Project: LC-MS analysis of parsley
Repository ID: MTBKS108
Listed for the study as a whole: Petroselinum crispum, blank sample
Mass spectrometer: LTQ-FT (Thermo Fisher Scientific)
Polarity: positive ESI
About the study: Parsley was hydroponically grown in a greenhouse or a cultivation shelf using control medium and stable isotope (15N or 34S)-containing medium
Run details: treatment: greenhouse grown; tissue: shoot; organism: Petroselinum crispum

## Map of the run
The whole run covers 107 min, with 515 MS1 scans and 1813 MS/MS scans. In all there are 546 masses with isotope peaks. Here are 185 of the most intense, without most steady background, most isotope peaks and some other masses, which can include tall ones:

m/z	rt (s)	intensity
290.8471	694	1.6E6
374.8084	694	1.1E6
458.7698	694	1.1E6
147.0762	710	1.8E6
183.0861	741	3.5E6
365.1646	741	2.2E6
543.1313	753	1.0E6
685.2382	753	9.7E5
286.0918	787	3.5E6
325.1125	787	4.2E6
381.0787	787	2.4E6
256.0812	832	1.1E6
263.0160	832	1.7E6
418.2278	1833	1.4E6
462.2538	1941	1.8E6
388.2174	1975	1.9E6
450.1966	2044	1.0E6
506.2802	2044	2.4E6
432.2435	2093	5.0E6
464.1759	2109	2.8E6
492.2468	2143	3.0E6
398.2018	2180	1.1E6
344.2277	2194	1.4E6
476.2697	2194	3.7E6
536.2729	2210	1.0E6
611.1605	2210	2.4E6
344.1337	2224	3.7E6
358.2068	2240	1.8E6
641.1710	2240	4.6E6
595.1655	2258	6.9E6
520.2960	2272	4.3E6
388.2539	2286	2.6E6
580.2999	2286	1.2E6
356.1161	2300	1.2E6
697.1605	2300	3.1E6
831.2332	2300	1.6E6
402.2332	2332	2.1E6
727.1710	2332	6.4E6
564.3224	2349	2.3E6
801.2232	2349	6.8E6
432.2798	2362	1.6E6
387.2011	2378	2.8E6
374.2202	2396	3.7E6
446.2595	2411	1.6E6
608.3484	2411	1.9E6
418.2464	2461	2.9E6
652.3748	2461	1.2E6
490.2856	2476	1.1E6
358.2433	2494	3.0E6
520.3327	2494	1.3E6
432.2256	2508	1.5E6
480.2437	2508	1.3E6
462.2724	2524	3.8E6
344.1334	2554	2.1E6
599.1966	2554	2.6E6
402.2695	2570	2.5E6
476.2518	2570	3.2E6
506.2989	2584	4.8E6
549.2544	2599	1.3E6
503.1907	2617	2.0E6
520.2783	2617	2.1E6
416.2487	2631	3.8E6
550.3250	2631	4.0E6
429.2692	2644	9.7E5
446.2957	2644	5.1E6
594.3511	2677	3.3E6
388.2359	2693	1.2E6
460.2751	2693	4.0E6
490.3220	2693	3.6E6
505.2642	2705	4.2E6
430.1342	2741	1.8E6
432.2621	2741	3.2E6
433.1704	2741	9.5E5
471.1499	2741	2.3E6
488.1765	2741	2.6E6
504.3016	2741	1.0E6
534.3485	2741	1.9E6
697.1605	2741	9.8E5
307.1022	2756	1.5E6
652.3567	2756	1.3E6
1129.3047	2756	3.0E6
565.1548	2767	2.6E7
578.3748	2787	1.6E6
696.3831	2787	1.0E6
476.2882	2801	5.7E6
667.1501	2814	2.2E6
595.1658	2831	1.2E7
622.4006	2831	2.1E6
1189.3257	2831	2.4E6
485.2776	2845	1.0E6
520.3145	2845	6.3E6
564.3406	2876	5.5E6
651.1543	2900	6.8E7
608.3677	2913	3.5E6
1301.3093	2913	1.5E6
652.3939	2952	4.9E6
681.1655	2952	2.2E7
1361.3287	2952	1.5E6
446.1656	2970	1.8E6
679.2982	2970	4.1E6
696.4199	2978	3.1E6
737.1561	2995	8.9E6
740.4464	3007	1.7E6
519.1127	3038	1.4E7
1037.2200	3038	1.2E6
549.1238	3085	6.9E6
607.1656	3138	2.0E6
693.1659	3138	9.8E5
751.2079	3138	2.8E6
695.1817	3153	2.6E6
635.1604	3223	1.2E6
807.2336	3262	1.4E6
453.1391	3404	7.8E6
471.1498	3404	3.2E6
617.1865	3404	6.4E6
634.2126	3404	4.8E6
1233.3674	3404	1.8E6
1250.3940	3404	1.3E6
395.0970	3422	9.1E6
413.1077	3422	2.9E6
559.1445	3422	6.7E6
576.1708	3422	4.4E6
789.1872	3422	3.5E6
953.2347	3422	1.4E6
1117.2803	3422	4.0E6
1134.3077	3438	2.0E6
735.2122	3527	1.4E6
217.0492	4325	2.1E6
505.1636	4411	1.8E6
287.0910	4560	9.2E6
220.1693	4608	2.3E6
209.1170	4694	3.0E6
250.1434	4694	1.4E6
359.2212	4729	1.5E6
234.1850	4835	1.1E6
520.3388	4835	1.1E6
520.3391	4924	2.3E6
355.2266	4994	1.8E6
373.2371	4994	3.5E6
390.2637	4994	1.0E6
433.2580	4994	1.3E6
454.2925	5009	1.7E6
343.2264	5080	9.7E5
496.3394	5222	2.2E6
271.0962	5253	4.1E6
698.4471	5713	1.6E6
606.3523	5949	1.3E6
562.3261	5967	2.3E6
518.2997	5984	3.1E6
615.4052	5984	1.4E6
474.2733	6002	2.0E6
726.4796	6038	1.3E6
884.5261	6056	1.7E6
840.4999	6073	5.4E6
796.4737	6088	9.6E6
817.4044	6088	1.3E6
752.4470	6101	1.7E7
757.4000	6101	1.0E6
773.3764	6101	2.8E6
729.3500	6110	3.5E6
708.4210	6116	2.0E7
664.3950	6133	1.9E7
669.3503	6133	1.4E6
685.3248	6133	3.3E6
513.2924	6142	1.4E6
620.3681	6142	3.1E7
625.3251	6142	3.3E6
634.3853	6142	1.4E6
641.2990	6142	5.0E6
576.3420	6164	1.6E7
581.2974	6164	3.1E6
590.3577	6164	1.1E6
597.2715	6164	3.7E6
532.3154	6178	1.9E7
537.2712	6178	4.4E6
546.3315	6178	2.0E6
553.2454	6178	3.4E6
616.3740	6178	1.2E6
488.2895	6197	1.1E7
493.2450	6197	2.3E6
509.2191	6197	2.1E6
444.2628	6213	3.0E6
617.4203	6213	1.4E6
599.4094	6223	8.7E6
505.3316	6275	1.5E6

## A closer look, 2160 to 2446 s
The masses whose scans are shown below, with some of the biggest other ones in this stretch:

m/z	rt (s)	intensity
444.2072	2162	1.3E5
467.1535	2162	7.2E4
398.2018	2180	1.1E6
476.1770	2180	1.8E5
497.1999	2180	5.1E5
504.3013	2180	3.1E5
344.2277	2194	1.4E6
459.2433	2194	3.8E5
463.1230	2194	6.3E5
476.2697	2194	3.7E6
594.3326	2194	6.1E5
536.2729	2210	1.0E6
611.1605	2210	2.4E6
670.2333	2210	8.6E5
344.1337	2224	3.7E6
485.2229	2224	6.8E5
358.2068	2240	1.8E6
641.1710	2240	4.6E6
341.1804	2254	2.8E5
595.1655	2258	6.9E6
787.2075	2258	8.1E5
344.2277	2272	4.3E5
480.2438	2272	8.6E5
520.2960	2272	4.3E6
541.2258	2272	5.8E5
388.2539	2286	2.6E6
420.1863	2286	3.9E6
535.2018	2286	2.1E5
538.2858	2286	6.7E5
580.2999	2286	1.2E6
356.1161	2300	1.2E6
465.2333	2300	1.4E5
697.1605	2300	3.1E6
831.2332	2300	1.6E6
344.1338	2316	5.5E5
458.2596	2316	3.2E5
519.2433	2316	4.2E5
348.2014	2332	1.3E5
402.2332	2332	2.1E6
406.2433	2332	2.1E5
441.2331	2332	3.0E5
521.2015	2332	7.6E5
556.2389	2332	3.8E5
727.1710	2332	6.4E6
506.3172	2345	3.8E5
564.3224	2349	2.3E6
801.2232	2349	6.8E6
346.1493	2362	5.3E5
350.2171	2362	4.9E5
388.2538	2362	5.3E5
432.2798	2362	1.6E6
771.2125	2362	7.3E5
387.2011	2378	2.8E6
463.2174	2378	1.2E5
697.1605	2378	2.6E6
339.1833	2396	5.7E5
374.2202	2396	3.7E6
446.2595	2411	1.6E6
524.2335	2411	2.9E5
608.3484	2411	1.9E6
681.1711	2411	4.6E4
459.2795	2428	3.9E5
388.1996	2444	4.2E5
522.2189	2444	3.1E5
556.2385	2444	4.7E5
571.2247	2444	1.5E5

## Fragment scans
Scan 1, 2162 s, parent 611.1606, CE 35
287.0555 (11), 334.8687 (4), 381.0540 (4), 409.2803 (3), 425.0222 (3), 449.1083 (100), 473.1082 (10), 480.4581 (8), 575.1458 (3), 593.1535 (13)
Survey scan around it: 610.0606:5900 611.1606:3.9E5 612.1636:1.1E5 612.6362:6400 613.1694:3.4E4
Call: Composition C27H31O16+; not identified further.
Peak assignments: 473.1082 = C23H21O11+ | 449.1083 = C21H21O11+ | 287.0555 = C15H11O6+

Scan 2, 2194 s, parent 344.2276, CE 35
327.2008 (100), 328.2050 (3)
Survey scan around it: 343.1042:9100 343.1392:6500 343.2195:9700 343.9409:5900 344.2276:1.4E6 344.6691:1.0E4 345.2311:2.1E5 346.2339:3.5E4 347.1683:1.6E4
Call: Best ion formula, uncertain: C14H34NO8+.
Peak assignments: 327.2008 = C14H31O8+ loss of NH3

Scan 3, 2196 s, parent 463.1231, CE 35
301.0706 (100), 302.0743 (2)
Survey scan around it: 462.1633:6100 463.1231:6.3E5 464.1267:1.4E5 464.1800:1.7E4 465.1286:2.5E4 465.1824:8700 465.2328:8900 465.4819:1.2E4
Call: Composition C22H23O11+; not identified further. This scan alone may not settle the call.
Peak assignments: 301.0706 = C16H13O6+
Chance of each structure for C22H22O11 [M+H]+: COc1cc(O)c2c(=O)c(OC3OC(CO)C(O)C(O)C3O)c(-c3ccc(O)cc3)oc2c1 0.06 | Leptosin, COc1c(OC2OC(CO)C(O)C(O)C2O)ccc2c1OC(=Cc1ccc(O)c(O)c1)C2=O 0.04 | not listed 0.90

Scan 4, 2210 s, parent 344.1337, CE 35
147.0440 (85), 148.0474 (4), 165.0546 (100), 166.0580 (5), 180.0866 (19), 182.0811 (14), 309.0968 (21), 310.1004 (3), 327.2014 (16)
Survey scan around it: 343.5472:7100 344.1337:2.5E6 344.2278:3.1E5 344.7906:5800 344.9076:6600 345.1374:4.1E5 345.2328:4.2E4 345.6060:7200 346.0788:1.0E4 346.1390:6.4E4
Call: Ion C15H22NO8+, likely [M+NH4]+ of C15H18O8; structure open.
Peak assignments: 309.0968 = C15H17O7+ loss of H2O + NH3 | 182.0811 = C9H12NO3+ | 180.0866 = C6H14NO5+ | 165.0546 = C9H9O3+ | 147.0440 = C9H7O2+

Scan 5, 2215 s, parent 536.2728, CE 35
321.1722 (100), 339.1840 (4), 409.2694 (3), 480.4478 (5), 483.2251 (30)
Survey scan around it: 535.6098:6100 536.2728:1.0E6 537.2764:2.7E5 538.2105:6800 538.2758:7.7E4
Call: Candidate ion formulas, none certain: C28H39N3NaO6+, score 0.11. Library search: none.

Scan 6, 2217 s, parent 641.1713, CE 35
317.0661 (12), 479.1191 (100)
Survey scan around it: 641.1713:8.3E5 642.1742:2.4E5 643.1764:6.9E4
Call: Isorhamnetin-3,7-di-O-glucoside, COc1cc(-c2oc3cc(OC4OC(CO)C(O)C(O)C4O)cc(O)c3c(=O)c2OC2OC(CO)C(O)C(O)C2O)ccc1O or a close isomer (C28H32O17, [M+H]+).
Peak assignments: 479.1191 = C22H23O12+ | 317.0661 = C16H13O7+
Chance of each structure: Isorhamnetin-3,7-di-O-glucoside, COc1cc(-c2oc3cc(OC4OC(CO)C(O)C(O)C4O)cc(O)c3c(=O)c2OC2OC(CO)C(O)C(O)C2O)ccc1O as [M+H]+ 0.10 | Pedunculosumoside F, O=c1c(CO)c(-c2ccc(OC3OC(CO)C(O)C(O)C3O)c(O)c2)oc2cc(OC3OC(CO)C(O)C(O)C3O)cc(O)c12 as [M+H]+ 0.04 | COc1cc(-c2oc3cc(O)cc(O)c3c(=O)c2OC2OC(CO)C(O)C(O)C2O)ccc1OC1OC(CO)C(O)C(O)C1O as [M+H]+ 0.04 | Petunidin 3,5-O-diglucoside, COc1cc(-c2[o+]c3cc(O)cc(OC4OC(CO)C(O)C(O)C4O)c3cc2OC2OC(CO)C(O)C(O)C2O)cc(O)c1O as [M]+ 0.03 | not listed 0.79

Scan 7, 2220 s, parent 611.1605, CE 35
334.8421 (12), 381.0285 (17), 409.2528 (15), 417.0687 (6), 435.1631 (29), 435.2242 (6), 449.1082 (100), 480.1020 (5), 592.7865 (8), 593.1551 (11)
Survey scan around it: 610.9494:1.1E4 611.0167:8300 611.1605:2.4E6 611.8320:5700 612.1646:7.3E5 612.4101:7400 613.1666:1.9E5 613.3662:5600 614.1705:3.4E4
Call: Composition C27H31O16+; not identified further.
Peak assignments: 449.1082 = C21H21O11+ | 435.1631 = C22H27O9+ | 381.0285 = C12H13O14+

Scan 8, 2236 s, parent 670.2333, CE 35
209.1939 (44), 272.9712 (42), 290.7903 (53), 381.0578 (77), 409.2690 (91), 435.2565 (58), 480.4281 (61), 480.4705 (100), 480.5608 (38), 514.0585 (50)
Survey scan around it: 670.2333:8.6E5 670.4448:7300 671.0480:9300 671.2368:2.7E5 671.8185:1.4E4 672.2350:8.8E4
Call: Best ion formula, uncertain: C30H40NO16+. Another ion of the same compound would help confirm this. Much of the strong signal is not assigned to this ion.

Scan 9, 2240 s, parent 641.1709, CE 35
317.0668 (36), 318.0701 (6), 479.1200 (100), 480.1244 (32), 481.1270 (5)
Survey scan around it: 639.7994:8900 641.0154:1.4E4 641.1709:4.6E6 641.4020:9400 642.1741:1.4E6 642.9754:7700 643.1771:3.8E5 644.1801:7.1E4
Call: Level 2: Isorhamnetin-3,7-di-O-glucoside | C28H32O17 | [M+H]+ | COc1cc(-c2oc3cc(OC4OC(CO)C(O)C(O)C4O)cc(O)c3c(=O)c2OC2OC(CO)C(O)C(O)C2O)ccc1O Isomers are not excluded.
Peak assignments: 479.1200 = C22H23O12+ | 317.0668 = C16H13O7+

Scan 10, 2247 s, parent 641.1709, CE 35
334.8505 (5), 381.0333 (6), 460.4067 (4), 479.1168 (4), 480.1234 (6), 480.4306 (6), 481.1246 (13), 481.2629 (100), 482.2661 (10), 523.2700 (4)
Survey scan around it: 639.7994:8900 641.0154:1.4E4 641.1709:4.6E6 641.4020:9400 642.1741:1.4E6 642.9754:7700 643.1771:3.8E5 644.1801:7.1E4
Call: Best ion formula, uncertain: C28H33O17+. This scan alone may not settle the call. Much of the strong signal is not assigned to this ion.

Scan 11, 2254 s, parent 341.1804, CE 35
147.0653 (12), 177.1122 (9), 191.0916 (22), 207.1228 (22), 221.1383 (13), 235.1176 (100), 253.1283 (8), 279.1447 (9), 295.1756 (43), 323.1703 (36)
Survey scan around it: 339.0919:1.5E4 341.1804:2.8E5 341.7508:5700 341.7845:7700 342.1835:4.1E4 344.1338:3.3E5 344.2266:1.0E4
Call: Best ion formula, uncertain: C14H29O9+.
Peak assignments: 323.1703 = C14H27O8+ loss of H2O | 295.1756 = C13H27O7+ loss of CH2O2 | 279.1447 = C12H23O7+ loss of C2H6O2 | 253.1283 = C10H21O7+ loss of C4H8O2 | 235.1176 = C10H19O6+ | 221.1383 = C10H21O5+ | 207.1228 = C9H19O5+ | 191.0916 = C8H15O5+ | 177.1122 = C8H17O4+ | 147.0653 = C6H11O4+

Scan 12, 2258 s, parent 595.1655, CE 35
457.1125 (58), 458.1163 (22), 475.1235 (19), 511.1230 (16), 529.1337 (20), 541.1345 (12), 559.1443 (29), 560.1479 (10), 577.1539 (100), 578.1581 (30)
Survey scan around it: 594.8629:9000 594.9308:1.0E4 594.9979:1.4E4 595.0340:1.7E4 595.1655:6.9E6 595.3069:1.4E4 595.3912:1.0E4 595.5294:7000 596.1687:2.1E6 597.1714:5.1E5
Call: Composition C27H31O15+; not identified further.
Peak assignments: 577.1539 = C27H29O14+ loss of H2O | 559.1443 = C27H27O13+ loss of 2 H2O | 541.1345 = C27H25O12+ loss of 3 H2O | 529.1337 = C26H25O12+ | 511.1230 = C26H23O11+ | 475.1235 = C23H23O11+ | 457.1125 = C23H21O10+

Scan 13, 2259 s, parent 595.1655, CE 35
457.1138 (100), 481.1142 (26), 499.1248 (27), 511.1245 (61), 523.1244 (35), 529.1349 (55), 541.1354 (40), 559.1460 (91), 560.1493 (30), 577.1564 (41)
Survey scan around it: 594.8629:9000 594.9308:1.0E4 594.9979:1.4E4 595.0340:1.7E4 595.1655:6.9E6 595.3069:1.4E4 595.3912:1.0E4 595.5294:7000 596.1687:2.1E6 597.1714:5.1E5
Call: Composition C27H31O15+; not identified further.
Peak assignments: 577.1564 = C27H29O14+ loss of H2O | 559.1460 = C27H27O13+ loss of 2 H2O | 541.1354 = C27H25O12+ loss of 3 H2O | 529.1349 = C26H25O12+ | 523.1244 = C27H23O11+ | 511.1245 = C26H23O11+ | 499.1248 = C25H23O11+ | 481.1142 = C25H21O10+ | 457.1138 = C23H21O10+

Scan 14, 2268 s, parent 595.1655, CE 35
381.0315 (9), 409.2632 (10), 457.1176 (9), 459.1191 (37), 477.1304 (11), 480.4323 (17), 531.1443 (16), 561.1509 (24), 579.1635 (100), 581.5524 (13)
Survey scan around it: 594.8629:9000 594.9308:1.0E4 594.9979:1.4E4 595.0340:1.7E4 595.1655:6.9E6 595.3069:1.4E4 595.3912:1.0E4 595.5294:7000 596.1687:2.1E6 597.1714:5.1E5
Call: Best ion formula, uncertain: C27H31O15+. This scan alone may not settle the call. Much of the strong signal is not assigned to this ion.

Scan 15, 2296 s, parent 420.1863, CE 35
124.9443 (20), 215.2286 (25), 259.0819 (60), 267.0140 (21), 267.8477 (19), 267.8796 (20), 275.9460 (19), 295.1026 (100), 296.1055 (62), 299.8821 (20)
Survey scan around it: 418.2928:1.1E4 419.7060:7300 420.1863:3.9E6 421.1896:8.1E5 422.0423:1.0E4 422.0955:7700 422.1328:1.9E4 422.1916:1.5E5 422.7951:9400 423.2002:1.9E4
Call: Best ion formula, uncertain: C18H30NO10+. Much of the strong signal is not assigned to this ion.

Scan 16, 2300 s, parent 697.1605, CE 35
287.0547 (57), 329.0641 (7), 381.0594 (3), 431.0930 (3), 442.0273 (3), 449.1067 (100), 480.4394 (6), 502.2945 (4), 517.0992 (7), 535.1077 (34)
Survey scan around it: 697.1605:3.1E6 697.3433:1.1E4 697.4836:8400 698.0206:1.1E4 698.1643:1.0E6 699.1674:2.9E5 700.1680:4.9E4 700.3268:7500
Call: Ion C30H33O19+, likely [M+H]+ of C30H32O19; structure open. Likely class: Flavonoids.
Peak assignments: 535.1077 = C24H23O14+ | 517.0992 = C24H21O13+ | 449.1067 = C21H21O11+ | 287.0547 = C15H11O6+

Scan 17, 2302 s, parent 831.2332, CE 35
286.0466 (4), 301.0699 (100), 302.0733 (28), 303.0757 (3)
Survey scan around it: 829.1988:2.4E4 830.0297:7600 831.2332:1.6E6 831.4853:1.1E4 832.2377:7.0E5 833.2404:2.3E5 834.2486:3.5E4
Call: Ion C39H43O20+, likely [M]+ of C39H43O20; structure open. Likely class: Flavonoids.
Peak assignments: 301.0699 = C16H13O6+
Chance of each structure for C39H43O20 [M]+: Alatanin 2, COc1cc(-c2[o+]c3cc(O)cc(O)c3cc2OC2OC(COC3OC(CO)C(O)C(O)C3O)C(OC(=O)C=Cc3cc(OC)c(O)c(OC)c3)C(O)C2O)ccc1O 0.07 | COc1cc(-c2[o+]c3cc(O)cc(OC4OC(CO)C(O)C(O)C4O)c3cc2OC2OC(COC(=O)C=Cc3cc(OC)c(O)c(OC)c3)C(O)C(O)C2O)ccc1O (in silico) 0.05 | COc1cc(-c2[o+]c3cc(O)cc(O)c3cc2OC2OC(COC3OC(COC(=O)C=Cc4cc(OC)c(O)c(OC)c4)C(O)C(O)C3O)C(O)C(O)C2O)ccc1O (in silico) 0.03 | not listed 0.85

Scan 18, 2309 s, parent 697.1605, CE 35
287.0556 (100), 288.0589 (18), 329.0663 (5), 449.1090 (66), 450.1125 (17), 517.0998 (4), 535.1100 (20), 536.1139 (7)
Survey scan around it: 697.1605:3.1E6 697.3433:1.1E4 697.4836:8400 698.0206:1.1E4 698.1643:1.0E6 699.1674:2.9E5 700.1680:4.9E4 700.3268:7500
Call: Ion C30H33O19+, likely [M+H]+ of C30H32O19; structure open.
Peak assignments: 535.1100 = C24H23O14+ | 517.0998 = C24H21O13+ | 449.1090 = C21H21O11+ | 329.0663 = C17H13O7+ | 287.0556 = C15H11O6+

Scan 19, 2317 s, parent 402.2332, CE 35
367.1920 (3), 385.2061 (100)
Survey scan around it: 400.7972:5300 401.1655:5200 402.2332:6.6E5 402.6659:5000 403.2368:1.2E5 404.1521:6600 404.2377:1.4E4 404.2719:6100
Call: Neutral losses: NH3 to 385.2061. Candidate ion formulas, none certain: C16H36NO10+, score 0.79. The first would be C16H32O10 as [M+NH4]+. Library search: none.

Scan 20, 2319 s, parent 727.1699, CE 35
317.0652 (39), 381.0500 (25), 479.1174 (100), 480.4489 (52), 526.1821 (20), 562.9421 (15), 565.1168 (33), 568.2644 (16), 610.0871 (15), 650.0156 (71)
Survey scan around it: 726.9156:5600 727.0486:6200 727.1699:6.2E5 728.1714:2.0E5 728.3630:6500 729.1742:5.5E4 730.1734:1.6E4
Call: Best ion formula, uncertain: C31H35O20+. Much of the strong signal is not assigned to this ion.

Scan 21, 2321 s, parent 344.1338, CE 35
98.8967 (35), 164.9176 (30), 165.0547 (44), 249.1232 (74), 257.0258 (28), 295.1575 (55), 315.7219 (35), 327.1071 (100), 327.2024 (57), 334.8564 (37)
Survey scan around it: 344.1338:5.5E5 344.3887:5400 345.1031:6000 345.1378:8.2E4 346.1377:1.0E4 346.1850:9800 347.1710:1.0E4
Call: Composition C15H22NO8+; not identified further. This scan alone may not settle the call. Much of the strong signal is not assigned to this ion.

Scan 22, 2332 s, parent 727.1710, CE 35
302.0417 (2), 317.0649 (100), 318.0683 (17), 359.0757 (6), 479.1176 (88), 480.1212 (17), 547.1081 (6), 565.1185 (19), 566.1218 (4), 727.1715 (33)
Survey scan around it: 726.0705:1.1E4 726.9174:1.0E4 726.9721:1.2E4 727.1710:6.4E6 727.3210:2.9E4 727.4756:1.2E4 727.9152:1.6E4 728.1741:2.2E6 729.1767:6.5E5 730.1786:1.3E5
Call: Ion C31H35O20+, likely [M+H]+ of C31H34O20; structure open.
Peak assignments: 727.1715 = C31H35O20+ precursor | 565.1185 = C25H25O15+ | 547.1081 = C25H23O14+ | 479.1176 = C22H23O12+ | 359.0757 = C18H15O8+ | 317.0649 = C16H13O7+
Chance of each structure: COc1cc(-c2oc3cc(OC4OC(CO)C(O)C(O)C4O)cc(O)c3c(=O)c2OC2OC(COC(=O)CC(=O)O)C(O)C(O)C2O)ccc1O as [M+H]+ (in silico) 0.09 | COc1cc(-c2[o+]c3cc(O)cc(OC4OC(COC(=O)CC(=O)O)C(O)C(O)C4O)c3cc2OC2OC(CO)C(O)C(O)C2O)cc(O)c1O as [M]+ 0.04 | not listed 0.87

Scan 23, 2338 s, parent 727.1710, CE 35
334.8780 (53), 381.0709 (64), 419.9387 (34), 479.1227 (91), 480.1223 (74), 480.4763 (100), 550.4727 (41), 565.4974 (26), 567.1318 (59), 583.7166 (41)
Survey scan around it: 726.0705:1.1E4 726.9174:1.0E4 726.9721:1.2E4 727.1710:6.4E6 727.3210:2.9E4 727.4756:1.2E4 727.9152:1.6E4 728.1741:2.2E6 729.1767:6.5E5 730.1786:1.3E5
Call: Composition C31H35O20+; not identified further. This scan alone may not settle the call. Much of the strong signal is not assigned to this ion.

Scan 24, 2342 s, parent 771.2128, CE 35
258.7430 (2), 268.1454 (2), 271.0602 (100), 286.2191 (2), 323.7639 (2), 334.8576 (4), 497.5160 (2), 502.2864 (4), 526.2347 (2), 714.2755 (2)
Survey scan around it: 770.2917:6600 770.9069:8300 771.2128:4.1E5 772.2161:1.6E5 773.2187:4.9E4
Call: Best ion formula, uncertain: C37H39O18+.
Peak assignments: 271.0602 = C15H11O5+

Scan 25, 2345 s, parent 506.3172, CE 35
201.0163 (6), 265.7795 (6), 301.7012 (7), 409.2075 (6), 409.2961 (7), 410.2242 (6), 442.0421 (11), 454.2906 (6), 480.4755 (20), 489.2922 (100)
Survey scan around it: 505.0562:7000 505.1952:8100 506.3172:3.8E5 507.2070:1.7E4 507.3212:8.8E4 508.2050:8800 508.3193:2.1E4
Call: Neutral losses: NH3 to 489.2922. Formula: undetermined. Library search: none.

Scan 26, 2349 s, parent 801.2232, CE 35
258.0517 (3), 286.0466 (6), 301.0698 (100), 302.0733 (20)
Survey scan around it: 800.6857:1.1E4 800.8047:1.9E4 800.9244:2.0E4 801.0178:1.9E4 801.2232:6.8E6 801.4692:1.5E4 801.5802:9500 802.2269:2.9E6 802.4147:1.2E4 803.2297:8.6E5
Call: Ion C38H41O19+, likely [M]+ of C38H41O19; structure open.
Peak assignments: 301.0698 = C16H13O6+
Chance of each structure for C38H41O19 [M]+: COc1cc(C=CC(=O)OCC2OC(Oc3cc4c(OC5OC(CO)C(O)C(O)C5O)cc(O)cc4[o+]c3-c3ccc(O)c(OC)c3)C(O)C(O)C2O)ccc1O (in silico) 0.08 | COc1cc(C=CC(=O)OCC2OC(OCC3OC(Oc4cc5c(O)cc(O)cc5[o+]c4-c4ccc(O)c(OC)c4)C(O)C(O)C3O)C(O)C(O)C2O)ccc1O (in silico) 0.03 | not listed 0.89

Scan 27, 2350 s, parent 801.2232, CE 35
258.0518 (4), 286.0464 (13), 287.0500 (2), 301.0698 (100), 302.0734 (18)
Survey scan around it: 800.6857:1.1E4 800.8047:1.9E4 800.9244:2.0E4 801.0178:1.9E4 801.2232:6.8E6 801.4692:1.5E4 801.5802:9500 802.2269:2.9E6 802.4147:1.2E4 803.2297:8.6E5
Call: Ion C38H41O19+, likely [M]+ of C38H41O19; structure open. Likely class: Flavonoids.
Peak assignments: 301.0698 = C16H13O6+ | 286.0464 = C15H10O6+•
Chance of each structure for C38H41O19 [M]+: COc1cc(C=CC(=O)OCC2OC(Oc3cc4c(OC5OC(CO)C(O)C(O)C5O)cc(O)cc4[o+]c3-c3ccc(O)c(OC)c3)C(O)C(O)C2O)ccc1O (in silico) 0.08 | COc1cc(C=CC(=O)OCC2OC(OCC3OC(Oc4cc5c(O)cc(O)cc5[o+]c4-c4ccc(O)c(OC)c4)C(O)C(O)C3O)C(O)C(O)C2O)ccc1O (in silico) 0.03 | not listed 0.89

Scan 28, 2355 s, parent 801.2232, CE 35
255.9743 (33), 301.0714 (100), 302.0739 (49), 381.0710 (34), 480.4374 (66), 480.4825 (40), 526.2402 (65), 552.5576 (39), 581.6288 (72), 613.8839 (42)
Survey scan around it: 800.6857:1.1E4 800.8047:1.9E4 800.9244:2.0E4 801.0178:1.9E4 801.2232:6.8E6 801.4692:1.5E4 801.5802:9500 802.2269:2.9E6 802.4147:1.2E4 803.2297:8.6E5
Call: Best ion formula, uncertain: C38H41O19+. Much of the strong signal is not assigned to this ion.

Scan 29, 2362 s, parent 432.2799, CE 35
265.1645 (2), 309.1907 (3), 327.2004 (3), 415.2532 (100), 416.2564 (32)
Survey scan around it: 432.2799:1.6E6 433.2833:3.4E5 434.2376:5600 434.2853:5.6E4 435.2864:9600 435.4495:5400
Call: [M+NH4]+ of C18H38O10; best candidate, uncertain: Nonaethylene glycol, OCCOCCOCCOCCOCCOCCOCCOCCOCCO.
Peak assignments: 415.2532 = C18H39O10+ loss of NH3
Chance of each structure for C18H38O10 [M+NH4]+: Nonaethylene glycol, OCCOCCOCCOCCOCCOCCOCCOCCOCCO 0.57 | not listed 0.43

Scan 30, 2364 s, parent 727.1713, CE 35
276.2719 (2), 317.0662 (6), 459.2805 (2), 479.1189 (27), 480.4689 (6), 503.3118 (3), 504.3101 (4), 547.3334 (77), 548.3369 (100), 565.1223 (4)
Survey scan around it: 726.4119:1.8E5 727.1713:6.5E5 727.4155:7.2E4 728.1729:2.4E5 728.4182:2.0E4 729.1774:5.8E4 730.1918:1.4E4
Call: Best ion formula, uncertain: C31H35O20+. This scan alone may not settle the call. Much of the strong signal is not assigned to this ion.

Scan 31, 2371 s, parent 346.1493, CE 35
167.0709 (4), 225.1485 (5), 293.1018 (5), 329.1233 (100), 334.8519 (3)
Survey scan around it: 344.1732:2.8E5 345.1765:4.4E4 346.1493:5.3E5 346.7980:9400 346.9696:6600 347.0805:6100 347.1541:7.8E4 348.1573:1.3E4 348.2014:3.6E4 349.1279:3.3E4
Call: Best ion formula, uncertain: C15H24NO8+.
Peak assignments: 329.1233 = C15H21O8+ loss of NH3 | 293.1018 = C15H17O6+ loss of 2 H2O + NH3 | 225.1485 = C13H21O3+

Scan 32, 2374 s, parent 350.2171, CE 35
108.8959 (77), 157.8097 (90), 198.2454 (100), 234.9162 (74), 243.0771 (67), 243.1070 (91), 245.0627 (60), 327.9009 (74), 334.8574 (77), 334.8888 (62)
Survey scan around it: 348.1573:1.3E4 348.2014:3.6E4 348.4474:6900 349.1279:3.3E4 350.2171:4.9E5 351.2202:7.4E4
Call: Best ion formula, uncertain: C16H32NO7+. Another ion of the same compound would help confirm this. Much of the strong signal is not assigned to this ion.

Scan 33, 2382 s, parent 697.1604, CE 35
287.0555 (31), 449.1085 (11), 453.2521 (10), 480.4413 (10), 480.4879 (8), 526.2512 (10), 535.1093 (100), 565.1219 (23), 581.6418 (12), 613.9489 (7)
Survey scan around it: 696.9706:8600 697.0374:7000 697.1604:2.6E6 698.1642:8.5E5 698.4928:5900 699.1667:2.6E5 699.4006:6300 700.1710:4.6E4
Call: Best ion formula, uncertain: C30H33O19+.
Peak assignments: 535.1093 = C24H23O14+ | 449.1085 = C21H21O11+ | 287.0555 = C15H11O6+
Chance of each structure: Cyanidin 3-(6''-malonylglucoside)-5-glucoside, O=C(O)CC(=O)OCC1OC(Oc2cc3c(OC4OC(CO)C(O)C(O)C4O)cc(O)cc3[o+]c2-c2ccc(O)c(O)c2)C(O)C(O)C1O as [M]+ 0.13 | O=C(O)CC(=O)OCC1OC(Oc2cc(O)c3c(=O)c(OC4OC(CO)C(O)C(O)C4O)c(-c4ccc(O)cc4)oc3c2)C(O)C(O)C1O as [M+H]+ (in silico) 0.03 | not listed 0.84

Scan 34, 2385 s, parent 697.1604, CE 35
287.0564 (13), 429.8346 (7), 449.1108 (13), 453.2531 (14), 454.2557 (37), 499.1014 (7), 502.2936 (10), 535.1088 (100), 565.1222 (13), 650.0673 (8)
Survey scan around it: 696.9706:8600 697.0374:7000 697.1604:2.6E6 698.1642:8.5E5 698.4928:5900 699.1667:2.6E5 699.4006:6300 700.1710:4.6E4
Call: Best ion formula, uncertain: C30H33O19+.
Peak assignments: 535.1088 = C24H23O14+ | 499.1014 = C28H19O9+
Chance of each structure for C30H33O19 [M]+: Cyanidin 3-(6''-malonylglucoside)-5-glucoside, O=C(O)CC(=O)OCC1OC(Oc2cc3c(OC4OC(CO)C(O)C(O)C4O)cc(O)cc3[o+]c2-c2ccc(O)c(O)c2)C(O)C(O)C1O 0.13 | O=C(O)CC(=O)OCC1OC(Oc2cc3c(O)cc(O)cc3[o+]c2-c2ccc(O)c(OC3OC(CO)C(O)C(O)C3O)c2)C(O)C(O)C1O 0.04 | not listed 0.83

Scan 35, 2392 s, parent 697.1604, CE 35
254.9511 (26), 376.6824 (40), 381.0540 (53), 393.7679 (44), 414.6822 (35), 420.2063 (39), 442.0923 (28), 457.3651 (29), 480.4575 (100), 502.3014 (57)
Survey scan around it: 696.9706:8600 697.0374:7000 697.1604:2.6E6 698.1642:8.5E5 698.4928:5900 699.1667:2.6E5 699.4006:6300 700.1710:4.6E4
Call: Best ion formula, uncertain: C30H33O19+. This scan alone may not settle the call. Much of the strong signal is not assigned to this ion.

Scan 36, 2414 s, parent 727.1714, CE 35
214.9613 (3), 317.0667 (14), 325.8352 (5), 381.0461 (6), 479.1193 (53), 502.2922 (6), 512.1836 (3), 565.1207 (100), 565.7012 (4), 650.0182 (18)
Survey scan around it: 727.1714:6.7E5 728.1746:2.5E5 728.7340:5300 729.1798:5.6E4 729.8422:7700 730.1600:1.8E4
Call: Best ion formula, uncertain: C31H35O20+.
Peak assignments: 565.1207 = C25H25O15+ | 479.1193 = C22H23O12+ | 381.0461 = C16H13O11+ | 317.0667 = C16H13O7+

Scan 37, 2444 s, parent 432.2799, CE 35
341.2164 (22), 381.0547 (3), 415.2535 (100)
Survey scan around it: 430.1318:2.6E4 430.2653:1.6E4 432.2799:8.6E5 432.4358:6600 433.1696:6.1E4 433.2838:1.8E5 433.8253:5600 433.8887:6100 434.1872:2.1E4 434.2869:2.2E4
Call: Neutral losses: NH3 to 415.2535, C3H9NO2 to 341.2164. Formula: undetermined. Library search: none.

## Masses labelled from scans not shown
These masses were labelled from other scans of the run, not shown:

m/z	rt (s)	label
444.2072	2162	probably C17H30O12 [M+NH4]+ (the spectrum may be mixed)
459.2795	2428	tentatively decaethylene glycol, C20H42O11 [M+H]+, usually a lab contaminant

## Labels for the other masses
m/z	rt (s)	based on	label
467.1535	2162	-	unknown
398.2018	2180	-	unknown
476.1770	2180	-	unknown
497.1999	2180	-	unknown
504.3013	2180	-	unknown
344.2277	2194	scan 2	tentatively C14H34NO8+
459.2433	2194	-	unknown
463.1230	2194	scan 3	probably C22H23O11+
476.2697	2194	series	probably a PEG-type polymer or detergent, one of a series 44.026 Da apart in neutral mass
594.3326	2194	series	probably a PEG-type polymer or detergent, one of a series 44.026 Da apart in neutral mass
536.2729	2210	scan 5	unknown
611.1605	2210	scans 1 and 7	C27H31O16+
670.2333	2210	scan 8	tentatively C30H40NO16+ (the spectrum may be mixed)
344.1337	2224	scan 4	probably C15H18O8 [M+NH4]+
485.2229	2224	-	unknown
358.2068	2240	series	probably a PEG-type polymer or detergent, one of a series 44.026 Da apart in neutral mass
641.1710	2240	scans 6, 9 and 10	Isorhamnetin-3,7-di-O-glucoside or an isomer, C28H32O17 [M+H]+
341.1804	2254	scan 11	tentatively C14H29O9+
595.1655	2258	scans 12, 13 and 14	C27H31O15+
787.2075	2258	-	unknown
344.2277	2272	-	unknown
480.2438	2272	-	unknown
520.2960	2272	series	probably a PEG-type polymer or detergent, one of a series 44.026 Da apart in neutral mass
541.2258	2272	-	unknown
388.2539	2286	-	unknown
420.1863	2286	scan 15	tentatively C18H30NO10+ (the spectrum may be mixed)
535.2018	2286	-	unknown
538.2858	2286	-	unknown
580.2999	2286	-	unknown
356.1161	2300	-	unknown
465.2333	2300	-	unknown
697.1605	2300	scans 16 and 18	probably C30H32O19 [M+H]+
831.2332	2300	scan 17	probably C39H43O20 [M]+
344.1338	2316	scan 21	probably C15H22NO8+ (the spectrum may be mixed)
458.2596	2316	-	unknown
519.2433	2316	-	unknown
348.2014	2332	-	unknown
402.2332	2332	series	probably a PEG-type polymer or detergent, one of a series 44.026 Da apart in neutral mass
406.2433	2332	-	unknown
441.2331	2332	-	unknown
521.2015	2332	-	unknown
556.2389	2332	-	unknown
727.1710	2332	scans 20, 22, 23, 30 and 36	probably C31H34O20 [M+H]+
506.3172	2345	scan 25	unknown
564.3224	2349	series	probably a PEG-type polymer or detergent, one of a series 44.026 Da apart in neutral mass
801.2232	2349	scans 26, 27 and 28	probably C38H41O19 [M]+
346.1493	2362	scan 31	tentatively C15H24NO8+
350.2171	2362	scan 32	tentatively C16H32NO7+ (the spectrum may be mixed)
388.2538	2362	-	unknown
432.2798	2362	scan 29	tentatively Nonaethylene glycol, C18H38O10 [M+NH4]+, usually a lab contaminant
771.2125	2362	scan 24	tentatively C37H39O18+
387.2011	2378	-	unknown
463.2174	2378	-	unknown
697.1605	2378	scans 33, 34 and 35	tentatively C30H33O19+
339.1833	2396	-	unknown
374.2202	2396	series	probably a PEG-type polymer or detergent, one of a series 44.026 Da apart in neutral mass
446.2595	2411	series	probably a PEG-type polymer or detergent, one of a series 44.026 Da apart in neutral mass
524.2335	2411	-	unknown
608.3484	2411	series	probably a PEG-type polymer or detergent, one of a series 44.026 Da apart in neutral mass
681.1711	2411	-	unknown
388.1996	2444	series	probably a PEG-type polymer or detergent, one of a series 44.026 Da apart in neutral mass
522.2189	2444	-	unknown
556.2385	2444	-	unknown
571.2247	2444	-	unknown